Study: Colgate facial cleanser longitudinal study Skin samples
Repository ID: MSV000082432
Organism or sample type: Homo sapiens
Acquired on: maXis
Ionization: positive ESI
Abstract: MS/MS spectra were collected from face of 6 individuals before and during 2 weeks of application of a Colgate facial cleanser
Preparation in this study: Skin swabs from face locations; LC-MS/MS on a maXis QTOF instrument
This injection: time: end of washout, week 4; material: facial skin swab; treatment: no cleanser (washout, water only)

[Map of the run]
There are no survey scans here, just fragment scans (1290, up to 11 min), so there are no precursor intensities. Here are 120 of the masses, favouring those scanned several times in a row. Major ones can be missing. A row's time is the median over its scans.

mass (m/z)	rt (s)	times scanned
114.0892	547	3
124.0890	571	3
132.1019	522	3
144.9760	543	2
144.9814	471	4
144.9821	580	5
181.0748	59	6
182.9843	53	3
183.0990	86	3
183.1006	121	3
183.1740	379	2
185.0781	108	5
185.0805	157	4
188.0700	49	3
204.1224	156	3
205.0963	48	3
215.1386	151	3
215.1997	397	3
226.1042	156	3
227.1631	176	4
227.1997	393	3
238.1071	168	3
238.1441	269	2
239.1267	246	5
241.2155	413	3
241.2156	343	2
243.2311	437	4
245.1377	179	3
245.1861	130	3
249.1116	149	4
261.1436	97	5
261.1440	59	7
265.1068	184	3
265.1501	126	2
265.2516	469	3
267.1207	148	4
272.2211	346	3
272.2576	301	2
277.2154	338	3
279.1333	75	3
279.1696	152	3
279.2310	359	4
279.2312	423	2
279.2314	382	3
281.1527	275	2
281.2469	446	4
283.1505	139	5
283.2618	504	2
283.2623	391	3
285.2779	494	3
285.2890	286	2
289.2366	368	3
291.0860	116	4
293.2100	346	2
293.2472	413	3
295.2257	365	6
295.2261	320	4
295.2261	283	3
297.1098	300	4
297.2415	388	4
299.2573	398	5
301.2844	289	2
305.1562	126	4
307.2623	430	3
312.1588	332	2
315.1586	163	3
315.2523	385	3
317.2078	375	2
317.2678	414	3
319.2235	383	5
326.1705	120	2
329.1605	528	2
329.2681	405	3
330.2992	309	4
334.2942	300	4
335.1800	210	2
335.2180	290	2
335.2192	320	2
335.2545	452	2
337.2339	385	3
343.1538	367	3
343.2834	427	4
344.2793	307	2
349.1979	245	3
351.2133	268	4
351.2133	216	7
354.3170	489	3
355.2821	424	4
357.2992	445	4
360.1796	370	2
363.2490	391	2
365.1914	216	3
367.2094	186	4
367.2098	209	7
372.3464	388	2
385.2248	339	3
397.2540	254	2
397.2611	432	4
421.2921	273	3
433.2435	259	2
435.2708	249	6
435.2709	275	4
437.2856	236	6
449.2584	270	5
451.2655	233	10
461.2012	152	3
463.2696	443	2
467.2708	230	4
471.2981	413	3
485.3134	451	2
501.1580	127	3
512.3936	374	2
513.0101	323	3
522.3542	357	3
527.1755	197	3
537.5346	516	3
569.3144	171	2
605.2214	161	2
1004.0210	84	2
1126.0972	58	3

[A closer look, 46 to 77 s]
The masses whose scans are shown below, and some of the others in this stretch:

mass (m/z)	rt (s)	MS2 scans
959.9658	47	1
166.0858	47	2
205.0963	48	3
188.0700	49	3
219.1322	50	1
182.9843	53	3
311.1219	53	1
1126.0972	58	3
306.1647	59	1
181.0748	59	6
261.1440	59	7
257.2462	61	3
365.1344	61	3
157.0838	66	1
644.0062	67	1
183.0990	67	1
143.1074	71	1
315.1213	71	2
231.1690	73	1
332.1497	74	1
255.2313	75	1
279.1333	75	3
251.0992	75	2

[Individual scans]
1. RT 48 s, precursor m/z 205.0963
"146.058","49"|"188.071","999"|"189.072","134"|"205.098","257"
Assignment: [M+H]+ of C11H12N2O2, probably Tryptophan, NC(Cc1c[nH]c2ccccc12)C(=O)O.
Chance of each structure for C11H12N2O2 [M+H]+: Tryptophan, NC(Cc1c[nH]c2ccccc12)C(=O)O 0.78; something else 0.22
Fragment ions: 188.071 C11H10NO2+ loss of NH3; 205.098 precursor

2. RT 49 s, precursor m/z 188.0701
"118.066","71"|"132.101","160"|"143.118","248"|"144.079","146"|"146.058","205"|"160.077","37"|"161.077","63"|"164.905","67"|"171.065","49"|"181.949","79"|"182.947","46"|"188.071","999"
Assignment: Appears at about the same time as scan 1, and together they fit one molecule, C11H12N2O2, as [M+H]+ there and [M+H-NH3]+ here. So this ion is probably C11H10NO2+.

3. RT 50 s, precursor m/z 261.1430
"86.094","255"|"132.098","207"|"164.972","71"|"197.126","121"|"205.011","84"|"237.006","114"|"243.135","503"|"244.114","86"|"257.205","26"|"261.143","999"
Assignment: Ion formula C11H21N2O5+; adduct and structure open. A better scan would help confirm this.

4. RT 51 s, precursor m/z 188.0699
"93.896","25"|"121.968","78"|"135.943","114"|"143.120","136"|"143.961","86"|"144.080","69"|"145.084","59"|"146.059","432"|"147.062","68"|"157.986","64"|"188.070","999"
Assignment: Elutes with scan 1, and together they fit one molecule, C11H12N2O2, as [M+H]+ there and [M+H-NH3]+ here. That would make the ion C11H10NO2+.

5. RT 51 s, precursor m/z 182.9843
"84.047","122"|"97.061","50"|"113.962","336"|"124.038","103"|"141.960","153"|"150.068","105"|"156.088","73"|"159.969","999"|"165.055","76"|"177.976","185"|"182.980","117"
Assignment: Reads as inorganic or metal-containing ion.

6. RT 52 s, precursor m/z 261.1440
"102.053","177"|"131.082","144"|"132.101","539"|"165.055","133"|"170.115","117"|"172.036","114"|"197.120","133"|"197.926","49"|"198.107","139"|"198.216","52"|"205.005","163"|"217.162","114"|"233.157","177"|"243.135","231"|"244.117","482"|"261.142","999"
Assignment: C11H21N2O5+; most likely C11H20N2O5 as [M+H]+. No structure assigned.
Chance of each structure for C11H20N2O5 [M+H]+: gamma-Glu-Ile, CCC(C)C(NC(=O)CCC(N)C(=O)O)C(=O)O 0.12; Glu-Leu, CC(C)CC(NC(=O)C(N)CCC(=O)O)C(=O)O 0.11; gamma-Glutamylleucine, CC(C)CC(NC(=O)CCC(N)C(=O)O)C(=O)O 0.10; 2-[[(4S)-4-amino-4-carboxybutanoyl]amino]hexanoic acid, CCCCC(NC(=O)CCC(N)C(=O)O)C(=O)O 0.10; something else 0.57
Fragment ions: 102.053 C4H8NO2+ loss of C7H13NO3; 131.082 C5H11N2O2+ loss of C6H10O3; 132.101 C6H14NO2+ loss of C5H7NO3; 165.055 C9H9O3+; 243.135 C11H19N2O4+ loss of H2O; 244.117 C11H18NO5+ loss of NH3; 261.142 precursor

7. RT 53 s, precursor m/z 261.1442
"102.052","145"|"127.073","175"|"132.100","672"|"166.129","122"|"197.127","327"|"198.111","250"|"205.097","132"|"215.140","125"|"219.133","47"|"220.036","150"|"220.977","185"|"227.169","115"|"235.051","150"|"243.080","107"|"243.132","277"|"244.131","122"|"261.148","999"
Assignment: Precursor loses CH2O2 to 215.140, CH2O2 + H2O to 197.127, C5H7NO3 to 132.100. Formula candidates: C11H21N2O5+ 0.87. If right, neutral C11H20N2O5, [M+H]+. If C11H21N2O5+: peaks explained: 243.132 C11H19N2O4+, 219.133 C9H19N2O4+, 215.140 C10H19N2O3+, 198.111 C10H16NO3+, 197.127 C10H17N2O2+, 132.100 C6H14NO2+.

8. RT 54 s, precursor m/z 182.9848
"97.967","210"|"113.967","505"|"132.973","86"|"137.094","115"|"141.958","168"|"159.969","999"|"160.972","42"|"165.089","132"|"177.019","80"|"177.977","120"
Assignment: Reads as inorganic or metal-containing ion.

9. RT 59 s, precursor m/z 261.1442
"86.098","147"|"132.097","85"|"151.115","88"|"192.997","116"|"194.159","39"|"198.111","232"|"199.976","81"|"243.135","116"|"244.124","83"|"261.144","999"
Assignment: C11H21N2O5+; most likely C11H20N2O5 as [M+H]+. No structure assigned.

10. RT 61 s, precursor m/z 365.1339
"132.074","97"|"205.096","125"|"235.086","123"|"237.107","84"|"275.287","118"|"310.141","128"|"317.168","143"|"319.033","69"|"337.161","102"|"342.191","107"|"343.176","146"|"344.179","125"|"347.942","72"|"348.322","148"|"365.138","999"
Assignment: Ion formula probably C20H22NaO5+. This ion alone may not settle the call.

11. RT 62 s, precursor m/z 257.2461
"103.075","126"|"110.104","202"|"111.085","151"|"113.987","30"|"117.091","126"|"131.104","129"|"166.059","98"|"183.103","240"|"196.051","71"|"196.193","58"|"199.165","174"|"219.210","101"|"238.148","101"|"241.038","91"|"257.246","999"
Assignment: Ion formula C16H33O2+; adduct and structure open. A better scan would help confirm this.

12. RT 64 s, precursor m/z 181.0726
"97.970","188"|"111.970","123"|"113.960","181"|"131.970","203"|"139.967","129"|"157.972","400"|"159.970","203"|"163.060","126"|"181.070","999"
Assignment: Reads as inorganic or metal-containing ion. A better scan would help confirm this.

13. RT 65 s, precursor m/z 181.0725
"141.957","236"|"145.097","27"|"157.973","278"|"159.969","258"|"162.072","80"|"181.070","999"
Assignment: Reads as inorganic or metal-containing ion. A better scan would help confirm this.

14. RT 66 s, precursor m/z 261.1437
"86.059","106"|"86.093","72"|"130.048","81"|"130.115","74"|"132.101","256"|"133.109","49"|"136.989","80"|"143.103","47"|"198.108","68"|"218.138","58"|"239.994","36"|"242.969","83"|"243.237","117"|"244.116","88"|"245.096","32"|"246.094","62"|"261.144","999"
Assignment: [M+H]+ of C11H20N2O5; a weak lead is gamma-Glutamylleucine, CC(C)CC(NC(=O)CCC(N)C(=O)O)C(=O)O or something close to it.

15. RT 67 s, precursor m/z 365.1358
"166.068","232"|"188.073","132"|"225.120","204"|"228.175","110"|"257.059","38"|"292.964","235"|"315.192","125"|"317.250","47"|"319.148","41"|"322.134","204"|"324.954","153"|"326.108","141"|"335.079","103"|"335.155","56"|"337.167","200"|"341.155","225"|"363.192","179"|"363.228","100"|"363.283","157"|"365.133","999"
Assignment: Ion formula C20H22NaO5+; adduct and structure open. This ion alone may not settle the call. Much of the strong signal is not assigned to this ion.

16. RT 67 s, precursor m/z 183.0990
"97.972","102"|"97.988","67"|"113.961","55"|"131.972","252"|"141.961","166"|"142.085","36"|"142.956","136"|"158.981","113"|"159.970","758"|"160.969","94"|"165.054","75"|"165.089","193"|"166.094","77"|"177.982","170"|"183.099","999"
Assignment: Reads as inorganic or metal-containing ion. A better scan would help confirm this.

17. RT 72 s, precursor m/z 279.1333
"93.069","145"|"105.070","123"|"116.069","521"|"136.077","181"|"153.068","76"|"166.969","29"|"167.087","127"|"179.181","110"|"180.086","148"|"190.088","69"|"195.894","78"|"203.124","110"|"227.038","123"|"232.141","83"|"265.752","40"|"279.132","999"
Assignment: Ion formula probably C14H19N2O4+. A better scan would help confirm this.

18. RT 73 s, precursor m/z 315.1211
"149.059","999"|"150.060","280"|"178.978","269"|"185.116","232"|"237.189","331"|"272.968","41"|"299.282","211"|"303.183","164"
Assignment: Ion formula probably C18H19O5+. A better scan would help confirm this.

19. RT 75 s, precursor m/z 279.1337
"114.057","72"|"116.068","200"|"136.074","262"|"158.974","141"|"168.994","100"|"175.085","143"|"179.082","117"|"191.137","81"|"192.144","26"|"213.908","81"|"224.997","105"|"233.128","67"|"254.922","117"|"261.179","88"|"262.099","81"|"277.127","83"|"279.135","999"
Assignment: Ion formula probably C14H19N2O4+. A better scan would help confirm this.

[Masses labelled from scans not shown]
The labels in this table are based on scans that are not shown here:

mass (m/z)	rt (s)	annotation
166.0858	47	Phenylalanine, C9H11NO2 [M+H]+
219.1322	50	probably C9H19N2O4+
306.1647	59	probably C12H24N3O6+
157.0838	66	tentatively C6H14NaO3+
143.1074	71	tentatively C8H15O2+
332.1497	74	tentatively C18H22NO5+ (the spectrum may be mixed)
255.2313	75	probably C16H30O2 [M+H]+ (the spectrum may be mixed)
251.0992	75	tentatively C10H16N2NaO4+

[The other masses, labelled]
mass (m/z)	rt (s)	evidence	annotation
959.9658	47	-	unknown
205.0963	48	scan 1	likely Tryptophan, C11H12N2O2 [M+H]+
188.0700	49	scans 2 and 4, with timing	probably [M+H-NH3]+ of the molecule that gives 205.0963 (likely Tryptophan)
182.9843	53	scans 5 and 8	probably an inorganic or metal-containing ion
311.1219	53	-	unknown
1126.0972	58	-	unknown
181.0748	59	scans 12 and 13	probably an inorganic or metal-containing ion
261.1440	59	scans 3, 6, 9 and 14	tentatively gamma-Glutamylleucine or an isomer, C11H20N2O5 [M+H]+
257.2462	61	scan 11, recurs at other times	probably C16H33O2+ (perhaps background, or a peak's tail)
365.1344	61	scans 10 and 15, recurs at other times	tentatively C20H22NaO5+ (perhaps background, or a peak's tail)
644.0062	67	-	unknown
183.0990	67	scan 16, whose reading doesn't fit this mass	unknown
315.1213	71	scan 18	tentatively C18H19O5+
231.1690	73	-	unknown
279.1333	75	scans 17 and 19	tentatively C14H19N2O4+

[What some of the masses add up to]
- At 48 s, 2 masses probably come from one molecule, likely Tryptophan (C11H12N2O2): 205.0963 [M+H]+ and 188.0700 [M+H-NH3]+.